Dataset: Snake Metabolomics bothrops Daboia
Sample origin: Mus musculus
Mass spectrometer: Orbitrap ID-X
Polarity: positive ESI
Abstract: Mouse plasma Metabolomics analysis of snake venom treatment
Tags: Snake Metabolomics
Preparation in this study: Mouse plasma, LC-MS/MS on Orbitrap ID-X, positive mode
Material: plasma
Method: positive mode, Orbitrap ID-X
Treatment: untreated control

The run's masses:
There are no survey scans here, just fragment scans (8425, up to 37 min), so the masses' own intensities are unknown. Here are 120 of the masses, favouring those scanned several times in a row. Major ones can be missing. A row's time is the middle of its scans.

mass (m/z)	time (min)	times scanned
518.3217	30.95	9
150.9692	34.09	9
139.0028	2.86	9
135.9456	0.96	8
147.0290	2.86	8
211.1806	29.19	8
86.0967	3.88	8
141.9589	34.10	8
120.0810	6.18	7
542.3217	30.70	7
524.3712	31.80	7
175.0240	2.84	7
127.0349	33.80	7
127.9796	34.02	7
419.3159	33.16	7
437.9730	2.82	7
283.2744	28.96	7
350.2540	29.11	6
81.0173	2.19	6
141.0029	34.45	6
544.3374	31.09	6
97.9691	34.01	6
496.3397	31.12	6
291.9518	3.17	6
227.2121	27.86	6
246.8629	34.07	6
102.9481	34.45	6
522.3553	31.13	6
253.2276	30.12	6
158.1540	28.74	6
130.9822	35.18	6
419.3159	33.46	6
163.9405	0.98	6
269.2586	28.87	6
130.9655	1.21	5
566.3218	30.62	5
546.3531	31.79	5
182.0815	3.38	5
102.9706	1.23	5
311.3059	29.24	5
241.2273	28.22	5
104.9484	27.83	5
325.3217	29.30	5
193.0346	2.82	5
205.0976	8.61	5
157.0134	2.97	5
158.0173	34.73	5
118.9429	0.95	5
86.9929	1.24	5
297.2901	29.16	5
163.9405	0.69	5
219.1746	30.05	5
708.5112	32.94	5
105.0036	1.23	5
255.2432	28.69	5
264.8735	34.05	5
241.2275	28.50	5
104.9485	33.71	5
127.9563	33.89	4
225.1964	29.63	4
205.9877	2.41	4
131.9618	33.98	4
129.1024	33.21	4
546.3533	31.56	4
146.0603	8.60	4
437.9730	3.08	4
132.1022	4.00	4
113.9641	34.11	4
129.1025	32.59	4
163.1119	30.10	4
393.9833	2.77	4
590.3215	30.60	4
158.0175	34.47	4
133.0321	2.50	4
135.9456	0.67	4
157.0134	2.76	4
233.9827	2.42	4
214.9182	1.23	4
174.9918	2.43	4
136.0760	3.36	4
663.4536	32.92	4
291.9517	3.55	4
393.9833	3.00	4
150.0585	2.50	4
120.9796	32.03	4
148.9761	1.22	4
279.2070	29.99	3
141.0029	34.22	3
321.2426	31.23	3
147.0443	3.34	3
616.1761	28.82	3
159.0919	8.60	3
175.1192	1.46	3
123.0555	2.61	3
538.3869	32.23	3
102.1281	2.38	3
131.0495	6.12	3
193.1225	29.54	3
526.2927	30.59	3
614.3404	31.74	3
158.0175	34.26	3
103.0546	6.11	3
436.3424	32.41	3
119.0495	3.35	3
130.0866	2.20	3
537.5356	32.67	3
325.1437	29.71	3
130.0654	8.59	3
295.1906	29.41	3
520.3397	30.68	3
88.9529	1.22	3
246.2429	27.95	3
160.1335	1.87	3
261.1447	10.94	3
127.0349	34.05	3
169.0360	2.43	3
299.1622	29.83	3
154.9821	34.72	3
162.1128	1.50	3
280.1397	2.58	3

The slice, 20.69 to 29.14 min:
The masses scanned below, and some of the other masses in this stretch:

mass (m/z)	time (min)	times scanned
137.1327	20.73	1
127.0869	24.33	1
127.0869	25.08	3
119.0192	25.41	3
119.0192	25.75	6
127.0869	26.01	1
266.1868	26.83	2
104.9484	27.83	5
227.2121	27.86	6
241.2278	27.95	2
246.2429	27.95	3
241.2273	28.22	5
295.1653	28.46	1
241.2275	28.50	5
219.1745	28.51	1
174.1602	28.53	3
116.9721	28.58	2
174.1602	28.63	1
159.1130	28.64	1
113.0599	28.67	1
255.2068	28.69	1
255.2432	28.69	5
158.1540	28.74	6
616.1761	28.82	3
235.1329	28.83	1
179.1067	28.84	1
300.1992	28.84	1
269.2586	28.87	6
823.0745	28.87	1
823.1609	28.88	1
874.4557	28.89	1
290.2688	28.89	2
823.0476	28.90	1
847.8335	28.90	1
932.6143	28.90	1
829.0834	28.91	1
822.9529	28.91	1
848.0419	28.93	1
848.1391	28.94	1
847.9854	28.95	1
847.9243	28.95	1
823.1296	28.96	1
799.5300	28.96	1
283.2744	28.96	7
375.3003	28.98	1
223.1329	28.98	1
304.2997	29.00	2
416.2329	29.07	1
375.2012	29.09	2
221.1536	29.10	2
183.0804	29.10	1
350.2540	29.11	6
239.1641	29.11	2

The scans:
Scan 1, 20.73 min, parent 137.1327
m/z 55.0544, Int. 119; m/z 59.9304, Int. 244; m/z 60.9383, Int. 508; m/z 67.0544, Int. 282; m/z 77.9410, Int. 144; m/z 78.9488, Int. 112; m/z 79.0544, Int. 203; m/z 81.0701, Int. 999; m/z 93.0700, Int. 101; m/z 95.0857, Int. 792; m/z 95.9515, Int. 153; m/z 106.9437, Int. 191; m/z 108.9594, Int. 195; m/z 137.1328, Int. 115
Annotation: Composition C10H17+; not identified further.
Fragment ions: 55.0544 C4H7+ loss of C6H10; 67.0544 C5H7+ loss of C5H10; 79.0544 C6H7+ loss of C4H10; 81.0701 C6H9+ loss of C4H8; 93.0700 C7H9+ loss of C3H8; 95.0857 C7H11+ loss of C3H6; 137.1328 precursor

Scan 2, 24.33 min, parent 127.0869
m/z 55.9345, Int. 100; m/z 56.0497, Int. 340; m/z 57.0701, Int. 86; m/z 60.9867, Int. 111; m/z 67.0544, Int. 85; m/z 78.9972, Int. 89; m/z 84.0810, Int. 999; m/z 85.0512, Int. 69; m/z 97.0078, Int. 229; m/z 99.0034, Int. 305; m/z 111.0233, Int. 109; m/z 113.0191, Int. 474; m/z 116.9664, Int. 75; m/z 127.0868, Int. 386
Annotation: C6H11N2O+; most likely C6H10N2O as [M+H]+. No structure assigned.
Fragment ions: 56.0497 C3H6N+ loss of C3H5NO; 57.0701 C4H9+ loss of C2H2N2O; 67.0544 C5H7+ loss of CH4N2O; 84.0810 C5H10N+ loss of HNCO; 127.0868 precursor
Candidates for C6H10N2O [M+H]+, with the chance of each: C=CC1NC(=O)NC1C (in silico) (14%); 4-ethyl-5,6-dihydro-1H-pyrimidin-2-one, CCC1=NC(=O)NCC1 (11%); 5-ethyl-3,4-dihydro-1H-pyrimidin-2-one, CCC1=CNC(=O)NC1 (6%); 5,6-dimethyl-3,4-dihydro-1H-pyrimidin-2-one, CC1=C(C)NC(=O)NC1 (4%); 3,3a,4,5,6,6a-hexahydro-1H-cyclopenta[d]imidazol-2-one, O=C1NC2CCCC2N1 (3%); something else (62%)

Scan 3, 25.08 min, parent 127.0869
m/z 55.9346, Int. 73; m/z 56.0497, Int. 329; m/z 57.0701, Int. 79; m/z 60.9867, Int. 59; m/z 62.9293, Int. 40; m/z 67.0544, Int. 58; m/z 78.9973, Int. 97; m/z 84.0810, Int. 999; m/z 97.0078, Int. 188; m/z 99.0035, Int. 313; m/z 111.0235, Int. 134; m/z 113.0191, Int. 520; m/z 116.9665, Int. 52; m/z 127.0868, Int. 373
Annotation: C6H11N2O+; most likely C6H10N2O as [M+H]+. No structure assigned.
Fragment ions: 56.0497 C3H6N+ loss of C3H5NO; 57.0701 C4H9+ loss of C2H2N2O; 67.0544 C5H7+ loss of CH4N2O; 84.0810 C5H10N+ loss of HNCO; 127.0868 precursor
Candidates for C6H10N2O [M+H]+, with the chance of each: C=CC1NC(=O)NC1C (in silico) (14%); 4-ethyl-5,6-dihydro-1H-pyrimidin-2-one, CCC1=NC(=O)NCC1 (11%); 5-ethyl-3,4-dihydro-1H-pyrimidin-2-one, CCC1=CNC(=O)NC1 (6%); 5,6-dimethyl-3,4-dihydro-1H-pyrimidin-2-one, CC1=C(C)NC(=O)NC1 (4%); 3,3a,4,5,6,6a-hexahydro-1H-cyclopenta[d]imidazol-2-one, O=C1NC2CCCC2N1 (3%); something else (62%)

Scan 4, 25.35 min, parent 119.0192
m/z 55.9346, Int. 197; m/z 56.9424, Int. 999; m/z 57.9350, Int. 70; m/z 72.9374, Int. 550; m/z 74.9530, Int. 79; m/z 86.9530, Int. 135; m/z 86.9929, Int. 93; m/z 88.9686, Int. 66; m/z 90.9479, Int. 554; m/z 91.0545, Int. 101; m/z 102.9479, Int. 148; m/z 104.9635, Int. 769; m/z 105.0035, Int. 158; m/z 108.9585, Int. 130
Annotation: Likely inorganic or metal-containing ion.

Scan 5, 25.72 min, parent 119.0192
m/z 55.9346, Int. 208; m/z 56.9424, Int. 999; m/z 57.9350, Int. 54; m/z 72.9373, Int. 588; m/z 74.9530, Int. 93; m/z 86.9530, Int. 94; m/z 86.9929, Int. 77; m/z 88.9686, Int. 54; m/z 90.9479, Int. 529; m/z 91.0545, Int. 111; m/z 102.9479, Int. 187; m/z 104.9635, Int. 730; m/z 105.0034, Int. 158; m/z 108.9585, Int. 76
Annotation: Likely inorganic or metal-containing ion.

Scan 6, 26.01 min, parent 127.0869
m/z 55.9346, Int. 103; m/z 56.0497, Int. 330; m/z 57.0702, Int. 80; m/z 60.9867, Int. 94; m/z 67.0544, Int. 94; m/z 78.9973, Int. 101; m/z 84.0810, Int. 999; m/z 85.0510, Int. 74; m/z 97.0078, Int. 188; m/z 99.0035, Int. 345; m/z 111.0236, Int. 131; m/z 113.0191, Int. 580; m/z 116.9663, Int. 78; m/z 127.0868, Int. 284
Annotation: C6H11N2O+; most likely C6H10N2O as [M+H]+. No structure assigned.

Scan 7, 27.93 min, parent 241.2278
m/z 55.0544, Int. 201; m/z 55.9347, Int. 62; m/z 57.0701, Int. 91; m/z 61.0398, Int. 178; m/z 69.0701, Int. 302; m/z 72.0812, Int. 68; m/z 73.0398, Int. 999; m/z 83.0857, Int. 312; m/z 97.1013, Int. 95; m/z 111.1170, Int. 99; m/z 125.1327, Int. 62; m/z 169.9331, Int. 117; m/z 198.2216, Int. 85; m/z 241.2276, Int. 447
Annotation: C14H29N2O+; most likely C14H28N2O as [M+H]+. No structure assigned.
Fragment ions: 55.0544 C4H7+ loss of C10H22N2O; 57.0701 C4H9+ loss of C10H20N2O; 69.0701 C5H9+ loss of C9H20N2O; 72.0812 C4H10N+ loss of C10H19NO; 73.0398 C2H5N2O+ loss of C12H24; 83.0857 C6H11+ loss of C8H18N2O; 97.1013 C7H13+ loss of C7H16N2O; 111.1170 C8H15+ loss of C6H14N2O; 125.1327 C9H17+ loss of C5H12N2O; 198.2216 C13H28N+ loss of HNCO; 241.2276 precursor
Candidates for C14H28N2O [M+H]+, with the chance of each: 4-undecylimidazolidin-2-one, CCCCCCCCCCCC1CNC(=O)N1 (8%); 5,5-dipentyl-1,3-diazinan-2-one, CCCCCC1(CCCCC)CNC(=O)NC1 (7%); 4,5,6-tri(propan-2-yl)-1,3-diazepan-2-one, CC(C)C1CNC(=O)NC(C(C)C)C1C(C)C (4%); CCCCCC1(CCCCC)CCNC(=O)N1 (in silico) (3%); something else (78%)

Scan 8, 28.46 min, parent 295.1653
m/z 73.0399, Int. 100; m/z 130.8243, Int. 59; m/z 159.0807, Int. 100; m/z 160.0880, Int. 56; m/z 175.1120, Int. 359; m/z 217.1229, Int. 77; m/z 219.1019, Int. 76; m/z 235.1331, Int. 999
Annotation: Ion C15H23N2O4+; neutral C15H22N2O4, RDBE 6; structure open.
Fragment ions: 73.0399 C2H5N2O+; 159.0807 C11H11O+ loss of C4H12N2O3; 175.1120 C12H15O+ loss of C3H8N2O3; 217.1229 C14H17O2+ loss of CH6N2O2; 219.1019 C13H15O3+ loss of C2H8N2O; 235.1331 C14H19O3+ loss of CH4N2O

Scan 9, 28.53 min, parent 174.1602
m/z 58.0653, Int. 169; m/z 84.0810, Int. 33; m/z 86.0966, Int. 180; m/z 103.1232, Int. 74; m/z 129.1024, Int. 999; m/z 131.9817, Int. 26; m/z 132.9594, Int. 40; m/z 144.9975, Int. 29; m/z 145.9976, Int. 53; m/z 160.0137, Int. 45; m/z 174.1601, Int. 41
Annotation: Composition C8H20N3O+; not identified further.
Fragment ions: 58.0653 C3H8N+ loss of C5H12N2O; 86.0966 C5H12N+ loss of C3H8N2O; 103.1232 C5H15N2+ loss of C3H5NO; 129.1024 C6H13N2O+ loss of C2H7N; 174.1601 precursor

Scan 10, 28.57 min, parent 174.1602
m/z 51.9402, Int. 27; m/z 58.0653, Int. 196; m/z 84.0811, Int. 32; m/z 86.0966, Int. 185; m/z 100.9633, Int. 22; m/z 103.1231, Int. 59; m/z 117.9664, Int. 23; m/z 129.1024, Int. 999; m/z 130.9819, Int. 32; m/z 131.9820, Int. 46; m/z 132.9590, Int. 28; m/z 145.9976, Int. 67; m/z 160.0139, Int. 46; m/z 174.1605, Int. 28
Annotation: Composition C8H20N3O+; not identified further.
Fragment ions: 58.0653 C3H8N+ loss of C5H12N2O; 86.0966 C5H12N+ loss of C3H8N2O; 103.1231 C5H15N2+ loss of C3H5NO; 129.1024 C6H13N2O+ loss of C2H7N; 174.1605 precursor

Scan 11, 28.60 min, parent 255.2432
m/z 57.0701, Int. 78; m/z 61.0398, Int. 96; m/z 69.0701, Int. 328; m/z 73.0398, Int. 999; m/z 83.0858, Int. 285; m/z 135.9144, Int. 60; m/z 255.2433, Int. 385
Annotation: C15H31N2O+; most likely C15H30N2O as [M+H]+. No structure assigned.
Fragment ions: 57.0701 C4H9+ loss of C11H22N2O; 69.0701 C5H9+ loss of C10H22N2O; 73.0398 C2H5N2O+ loss of C13H26; 83.0858 C6H11+ loss of C9H20N2O; 255.2433 precursor

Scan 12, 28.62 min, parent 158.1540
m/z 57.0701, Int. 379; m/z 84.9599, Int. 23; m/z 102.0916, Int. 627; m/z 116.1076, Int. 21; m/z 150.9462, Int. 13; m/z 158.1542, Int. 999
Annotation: C9H20NO+; most likely C9H19NO as [M+H]+. No structure assigned.
Fragment ions: 57.0701 C4H9+ loss of C5H11NO; 102.0916 C5H12NO+ loss of C4H8; 158.1542 precursor

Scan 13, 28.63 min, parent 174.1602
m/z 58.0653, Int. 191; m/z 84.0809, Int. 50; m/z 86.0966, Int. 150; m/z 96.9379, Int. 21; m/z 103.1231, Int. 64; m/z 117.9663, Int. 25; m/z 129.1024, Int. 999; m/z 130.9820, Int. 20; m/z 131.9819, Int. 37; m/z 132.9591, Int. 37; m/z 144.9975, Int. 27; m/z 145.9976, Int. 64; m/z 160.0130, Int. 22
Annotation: Composition C8H20N3O+; not identified further.
Fragment ions: 58.0653 C3H8N+ loss of C5H12N2O; 84.0809 C5H10N+ loss of C3H10N2O; 86.0966 C5H12N+ loss of C3H8N2O; 103.1231 C5H15N2+ loss of C3H5NO; 129.1024 C6H13N2O+ loss of C2H7N

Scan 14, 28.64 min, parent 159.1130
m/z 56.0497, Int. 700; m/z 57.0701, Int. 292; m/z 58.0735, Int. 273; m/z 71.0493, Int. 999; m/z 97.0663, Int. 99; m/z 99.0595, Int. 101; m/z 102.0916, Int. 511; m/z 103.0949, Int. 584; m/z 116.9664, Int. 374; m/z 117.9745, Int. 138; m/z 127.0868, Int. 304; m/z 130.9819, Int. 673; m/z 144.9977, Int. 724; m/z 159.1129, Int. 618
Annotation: Best ion formula, uncertain: C7H15N2O2+.

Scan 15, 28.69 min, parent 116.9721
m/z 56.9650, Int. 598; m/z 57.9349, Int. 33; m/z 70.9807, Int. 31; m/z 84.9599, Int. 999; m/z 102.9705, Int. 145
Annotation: Likely inorganic or metal-containing ion.

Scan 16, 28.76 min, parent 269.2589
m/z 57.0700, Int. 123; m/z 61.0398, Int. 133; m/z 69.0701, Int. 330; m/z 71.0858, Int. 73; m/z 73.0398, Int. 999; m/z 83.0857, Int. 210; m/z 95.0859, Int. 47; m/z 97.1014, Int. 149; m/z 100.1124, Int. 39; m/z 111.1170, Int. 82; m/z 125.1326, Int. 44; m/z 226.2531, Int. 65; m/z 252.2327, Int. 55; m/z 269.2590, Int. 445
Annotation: C16H33N2O+; most likely C16H32N2O as [M+H]+. No structure assigned.
Fragment ions: 57.0700 C4H9+; 69.0701 C5H9+; 71.0858 C5H11+ loss of C11H22N2O; 73.0398 C2H5N2O+ loss of C14H28; 83.0857 C6H11+ loss of C10H22N2O; 95.0859 C7H11+ loss of C9H22N2O; 97.1014 C7H13+ loss of C9H20N2O; 111.1170 C8H15+ loss of C8H18N2O; 125.1326 C9H17+ loss of C7H16N2O; 226.2531 C15H32N+ loss of HNCO; 252.2327 C16H30NO+ loss of NH3; 269.2590 precursor

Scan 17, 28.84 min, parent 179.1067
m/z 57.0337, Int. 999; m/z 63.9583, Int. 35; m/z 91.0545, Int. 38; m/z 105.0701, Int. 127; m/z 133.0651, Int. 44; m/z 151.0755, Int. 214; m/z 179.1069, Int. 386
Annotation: Composition C11H15O2+; not identified further.
Fragment ions: 57.0337 C3H5O+ loss of C8H10O; 105.0701 C8H9+ loss of C3H6O2; 133.0651 C9H9O+ loss of C2H6O; 151.0755 C9H11O2+ loss of C2H4; 179.1069 precursor

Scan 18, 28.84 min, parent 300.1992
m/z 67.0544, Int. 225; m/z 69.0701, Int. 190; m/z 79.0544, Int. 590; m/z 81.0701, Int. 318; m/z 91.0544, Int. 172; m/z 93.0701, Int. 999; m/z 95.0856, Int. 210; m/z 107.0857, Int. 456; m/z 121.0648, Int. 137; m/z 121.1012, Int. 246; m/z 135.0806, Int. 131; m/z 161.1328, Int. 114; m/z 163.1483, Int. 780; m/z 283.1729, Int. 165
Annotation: Composition C16H30NO2S+; not identified further.
Fragment ions: 67.0544 C5H7+; 69.0701 C5H9+; 79.0544 C6H7+; 81.0701 C6H9+; 91.0544 C7H7+; 93.0701 C7H9+; 95.0856 C7H11+; 107.0857 C8H11+ loss of C8H19NO2S; 121.0648 C8H9O+; 121.1012 C9H13+ loss of C7H17NO2S; 135.0806 C9H11O+; 161.1328 C12H17+; 163.1483 C12H19+ loss of C4H11NO2S; 283.1729 C16H27O2S+ loss of NH3

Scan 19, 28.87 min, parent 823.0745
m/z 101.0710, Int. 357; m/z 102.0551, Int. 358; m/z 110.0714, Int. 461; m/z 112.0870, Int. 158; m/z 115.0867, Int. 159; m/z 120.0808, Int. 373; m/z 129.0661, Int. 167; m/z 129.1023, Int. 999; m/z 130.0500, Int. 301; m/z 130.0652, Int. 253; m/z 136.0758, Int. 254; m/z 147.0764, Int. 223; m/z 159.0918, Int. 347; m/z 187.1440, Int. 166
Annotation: Unknown.

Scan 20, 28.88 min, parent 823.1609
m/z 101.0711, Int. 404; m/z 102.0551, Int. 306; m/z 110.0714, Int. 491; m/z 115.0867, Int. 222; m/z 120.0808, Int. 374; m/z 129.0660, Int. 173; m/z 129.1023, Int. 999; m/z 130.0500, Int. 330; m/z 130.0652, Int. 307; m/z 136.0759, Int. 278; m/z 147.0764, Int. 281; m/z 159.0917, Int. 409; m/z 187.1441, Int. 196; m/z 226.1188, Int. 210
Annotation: No annotation.

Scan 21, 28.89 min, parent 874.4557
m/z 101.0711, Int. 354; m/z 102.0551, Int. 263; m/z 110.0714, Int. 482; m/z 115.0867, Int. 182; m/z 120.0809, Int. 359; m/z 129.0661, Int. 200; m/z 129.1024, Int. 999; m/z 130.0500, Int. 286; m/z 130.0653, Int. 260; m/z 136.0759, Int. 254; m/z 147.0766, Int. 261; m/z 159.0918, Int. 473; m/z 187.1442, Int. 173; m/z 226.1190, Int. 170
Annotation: No confident match or formula.

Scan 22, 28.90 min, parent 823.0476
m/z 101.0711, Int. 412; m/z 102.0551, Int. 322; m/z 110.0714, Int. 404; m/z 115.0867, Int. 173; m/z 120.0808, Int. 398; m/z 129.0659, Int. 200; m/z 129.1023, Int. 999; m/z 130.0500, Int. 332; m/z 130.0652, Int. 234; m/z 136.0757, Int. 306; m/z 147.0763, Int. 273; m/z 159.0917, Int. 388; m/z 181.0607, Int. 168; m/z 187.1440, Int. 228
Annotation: Unassigned.

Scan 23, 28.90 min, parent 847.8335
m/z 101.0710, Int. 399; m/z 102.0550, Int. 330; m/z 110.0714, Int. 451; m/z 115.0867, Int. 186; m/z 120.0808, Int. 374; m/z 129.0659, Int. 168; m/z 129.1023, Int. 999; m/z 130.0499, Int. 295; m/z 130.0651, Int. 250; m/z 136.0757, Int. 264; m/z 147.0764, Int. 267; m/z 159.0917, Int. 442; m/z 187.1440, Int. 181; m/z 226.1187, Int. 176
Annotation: Unknown.

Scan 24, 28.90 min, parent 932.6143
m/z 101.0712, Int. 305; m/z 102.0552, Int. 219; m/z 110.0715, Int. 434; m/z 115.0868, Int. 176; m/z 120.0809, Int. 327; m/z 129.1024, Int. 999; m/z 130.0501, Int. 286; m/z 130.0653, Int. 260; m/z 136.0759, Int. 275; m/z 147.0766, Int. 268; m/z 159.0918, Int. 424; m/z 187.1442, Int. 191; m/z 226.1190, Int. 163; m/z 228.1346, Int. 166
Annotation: No annotation.

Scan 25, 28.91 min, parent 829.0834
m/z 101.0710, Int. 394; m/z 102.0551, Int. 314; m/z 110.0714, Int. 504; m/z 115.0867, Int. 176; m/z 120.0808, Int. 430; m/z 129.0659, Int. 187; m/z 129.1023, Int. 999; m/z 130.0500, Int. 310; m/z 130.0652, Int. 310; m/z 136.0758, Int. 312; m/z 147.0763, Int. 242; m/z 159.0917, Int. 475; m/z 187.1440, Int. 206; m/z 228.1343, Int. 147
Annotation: No annotation.

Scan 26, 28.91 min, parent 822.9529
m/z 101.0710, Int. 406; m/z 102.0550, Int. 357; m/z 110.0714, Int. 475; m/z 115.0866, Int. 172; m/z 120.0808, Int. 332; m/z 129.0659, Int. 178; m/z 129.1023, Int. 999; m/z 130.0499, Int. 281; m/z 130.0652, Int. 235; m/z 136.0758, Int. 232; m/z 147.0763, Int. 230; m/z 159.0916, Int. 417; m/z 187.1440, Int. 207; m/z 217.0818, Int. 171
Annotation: No annotation.

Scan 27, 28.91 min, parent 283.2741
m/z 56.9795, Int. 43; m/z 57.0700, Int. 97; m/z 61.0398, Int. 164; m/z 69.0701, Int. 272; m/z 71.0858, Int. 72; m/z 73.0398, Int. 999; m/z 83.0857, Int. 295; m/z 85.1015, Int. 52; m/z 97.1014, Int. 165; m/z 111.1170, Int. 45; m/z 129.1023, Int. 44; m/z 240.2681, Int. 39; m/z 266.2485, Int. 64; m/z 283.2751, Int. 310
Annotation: C17H35N2O+; most likely C17H34N2O as [M+H]+. No structure assigned.
Fragment ions: 57.0700 C4H9+; 69.0701 C5H9+; 71.0858 C5H11+; 73.0398 C2H5N2O+; 83.0857 C6H11+; 85.1015 C6H13+ loss of C11H22N2O; 97.1014 C7H13+ loss of C10H22N2O; 111.1170 C8H15+ loss of C9H20N2O; 129.1023 C6H13N2O+ loss of C11H22; 266.2485 C17H32NO+ loss of NH3; 283.2751 precursor
Candidates for C17H34N2O [M+H]+, with the chance of each: [(Z)-hexadec-7-enyl]urea, CCCCCCCCC=CCCCCCCNC(N)=O (31%); something else (69%)

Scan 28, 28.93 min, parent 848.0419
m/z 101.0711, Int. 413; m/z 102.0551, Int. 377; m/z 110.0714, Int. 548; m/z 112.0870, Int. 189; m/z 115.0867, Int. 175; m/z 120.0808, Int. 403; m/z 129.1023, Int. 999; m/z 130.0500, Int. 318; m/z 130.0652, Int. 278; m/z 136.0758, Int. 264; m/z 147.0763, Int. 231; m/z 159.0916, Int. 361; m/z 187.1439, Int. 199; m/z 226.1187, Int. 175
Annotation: No annotation.

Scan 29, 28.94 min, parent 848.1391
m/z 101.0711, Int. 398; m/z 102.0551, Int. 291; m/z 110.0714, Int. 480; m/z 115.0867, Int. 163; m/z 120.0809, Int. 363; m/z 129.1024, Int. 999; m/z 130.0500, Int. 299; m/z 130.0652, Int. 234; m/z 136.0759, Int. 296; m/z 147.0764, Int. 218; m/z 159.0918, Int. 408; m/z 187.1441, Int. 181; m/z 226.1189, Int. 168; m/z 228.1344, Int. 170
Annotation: Not annotated.

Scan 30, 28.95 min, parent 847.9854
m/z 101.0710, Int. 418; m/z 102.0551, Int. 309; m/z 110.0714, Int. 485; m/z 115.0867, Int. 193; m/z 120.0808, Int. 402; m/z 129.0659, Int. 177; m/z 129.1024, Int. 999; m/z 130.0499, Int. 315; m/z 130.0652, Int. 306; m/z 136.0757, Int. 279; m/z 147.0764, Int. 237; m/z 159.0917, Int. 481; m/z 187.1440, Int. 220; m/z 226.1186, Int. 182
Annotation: No confident match or formula.

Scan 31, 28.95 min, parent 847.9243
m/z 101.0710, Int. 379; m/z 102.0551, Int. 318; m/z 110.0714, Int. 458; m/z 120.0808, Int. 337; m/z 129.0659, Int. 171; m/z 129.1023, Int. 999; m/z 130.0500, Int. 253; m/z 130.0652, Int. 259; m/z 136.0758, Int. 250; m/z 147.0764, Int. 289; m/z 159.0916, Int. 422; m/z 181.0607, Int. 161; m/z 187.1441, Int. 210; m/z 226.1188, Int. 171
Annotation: Not annotated.

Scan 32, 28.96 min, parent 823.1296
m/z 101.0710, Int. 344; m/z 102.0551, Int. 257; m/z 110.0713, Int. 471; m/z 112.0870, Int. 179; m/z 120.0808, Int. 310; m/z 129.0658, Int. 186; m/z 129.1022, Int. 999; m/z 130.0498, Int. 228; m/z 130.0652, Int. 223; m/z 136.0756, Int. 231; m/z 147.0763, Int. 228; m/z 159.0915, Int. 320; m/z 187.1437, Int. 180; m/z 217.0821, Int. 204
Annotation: Not annotated.

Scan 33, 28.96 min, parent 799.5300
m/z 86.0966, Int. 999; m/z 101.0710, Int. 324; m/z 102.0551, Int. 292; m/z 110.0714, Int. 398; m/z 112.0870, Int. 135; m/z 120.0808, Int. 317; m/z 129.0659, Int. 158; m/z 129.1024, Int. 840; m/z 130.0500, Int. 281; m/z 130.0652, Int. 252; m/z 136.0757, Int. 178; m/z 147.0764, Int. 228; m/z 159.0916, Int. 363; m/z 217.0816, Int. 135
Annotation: Unknown.

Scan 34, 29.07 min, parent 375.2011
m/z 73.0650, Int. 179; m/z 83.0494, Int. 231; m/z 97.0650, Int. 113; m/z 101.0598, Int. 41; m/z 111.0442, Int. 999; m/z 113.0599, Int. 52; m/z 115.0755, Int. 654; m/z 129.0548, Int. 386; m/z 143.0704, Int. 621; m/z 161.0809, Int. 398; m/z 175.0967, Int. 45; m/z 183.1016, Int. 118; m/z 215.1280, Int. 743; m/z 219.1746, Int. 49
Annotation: C18H31O8+; most likely C18H30O8 as [M+H]+. No structure assigned.
Fragment ions: 73.0650 C4H9O+; 83.0494 C5H7O+; 97.0650 C6H9O+; 101.0598 C5H9O2+; 111.0442 C6H7O2+; 113.0599 C6H9O2+; 115.0755 C6H11O2+; 129.0548 C6H9O3+; 143.0704 C7H11O3+; 161.0809 C7H13O4+; 175.0967 C8H15O4+; 183.1016 C10H15O3+ loss of C8H16O5; 215.1280 C11H19O4+ loss of C7H12O4; 219.1746 C15H23O+ loss of C3H8O7
Candidates for C18H30O8 [M+H]+, with the chance of each: COC(=O)CCCCC(=O)OCCCCOC(=O)CCCCC(=O)OC (16%); something else (84%)

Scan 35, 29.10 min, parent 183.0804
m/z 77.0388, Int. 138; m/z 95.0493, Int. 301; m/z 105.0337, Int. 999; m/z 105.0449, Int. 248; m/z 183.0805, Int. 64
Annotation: Composition C13H11O+; not identified further.
Fragment ions: 77.0388 C6H5+ loss of C7H6O; 95.0493 C6H7O+ loss of C7H4; 105.0337 C7H5O+ loss of C6H6; 183.0805 precursor

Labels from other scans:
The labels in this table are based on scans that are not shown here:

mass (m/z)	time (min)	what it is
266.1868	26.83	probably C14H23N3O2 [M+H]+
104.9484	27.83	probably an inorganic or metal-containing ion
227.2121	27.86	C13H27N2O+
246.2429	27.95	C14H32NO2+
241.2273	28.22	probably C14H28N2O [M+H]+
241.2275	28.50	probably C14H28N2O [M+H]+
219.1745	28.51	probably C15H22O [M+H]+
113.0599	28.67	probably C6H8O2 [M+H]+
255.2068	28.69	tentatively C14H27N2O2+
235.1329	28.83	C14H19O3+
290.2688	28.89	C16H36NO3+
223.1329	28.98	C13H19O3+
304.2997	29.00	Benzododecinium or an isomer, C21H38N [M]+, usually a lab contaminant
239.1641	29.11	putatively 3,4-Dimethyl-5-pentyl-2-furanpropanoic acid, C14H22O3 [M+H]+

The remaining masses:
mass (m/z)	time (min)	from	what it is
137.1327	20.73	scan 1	C10H17+
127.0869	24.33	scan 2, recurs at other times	probably C6H10N2O [M+H]+ (perhaps background, or a peak's tail)
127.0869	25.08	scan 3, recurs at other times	probably C6H10N2O [M+H]+ (perhaps background, or a peak's tail)
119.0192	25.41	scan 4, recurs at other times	probably an inorganic or metal-containing ion (perhaps background, or a peak's tail)
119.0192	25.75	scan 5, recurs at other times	probably an inorganic or metal-containing ion (perhaps background, or a peak's tail)
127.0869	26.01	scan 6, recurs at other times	probably C6H10N2O [M+H]+ (perhaps background, or a peak's tail)
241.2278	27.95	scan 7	probably C14H28N2O [M+H]+
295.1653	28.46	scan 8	C15H23N2O4+
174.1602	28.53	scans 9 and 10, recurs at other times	C8H20N3O+ (perhaps background, or a peak's tail)
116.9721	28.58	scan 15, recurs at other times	probably an inorganic or metal-containing ion (perhaps background, or a peak's tail)
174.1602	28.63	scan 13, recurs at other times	C8H20N3O+ (perhaps background, or a peak's tail)
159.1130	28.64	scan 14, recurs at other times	tentatively C7H15N2O2+ (perhaps background, or a peak's tail)
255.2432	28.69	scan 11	probably C15H30N2O [M+H]+
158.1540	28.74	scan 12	probably C9H19NO [M+H]+
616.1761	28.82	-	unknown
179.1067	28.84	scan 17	C11H15O2+
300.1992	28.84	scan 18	C16H30NO2S+
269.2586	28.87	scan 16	probably C16H32N2O [M+H]+
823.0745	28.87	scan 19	unknown
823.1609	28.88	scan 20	unknown
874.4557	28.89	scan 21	unknown
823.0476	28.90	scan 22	unknown
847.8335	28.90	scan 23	unknown
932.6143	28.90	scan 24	unknown
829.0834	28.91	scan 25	unknown
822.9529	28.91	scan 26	unknown
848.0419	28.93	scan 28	unknown
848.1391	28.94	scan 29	unknown
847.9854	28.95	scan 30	unknown
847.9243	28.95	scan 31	unknown
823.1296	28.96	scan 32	unknown
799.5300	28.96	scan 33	unknown
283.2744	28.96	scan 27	probably C17H34N2O [M+H]+
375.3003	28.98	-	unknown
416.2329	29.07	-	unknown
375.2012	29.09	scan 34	probably C18H30O8 [M+H]+
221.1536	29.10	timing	probably [M+H-H2O]+ of the molecule that gives 239.1641 (putatively 3,4-Dimethyl-5-pentyl-2-furanpropanoic acid)
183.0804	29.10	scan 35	C13H11O+
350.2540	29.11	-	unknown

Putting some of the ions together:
- At 29.11 min, 2 masses probably come from one molecule, putatively 3,4-Dimethyl-5-pentyl-2-furanpropanoic acid (C14H22O3): 239.1641 [M+H]+ and 221.1536 [M+H-H2O]+.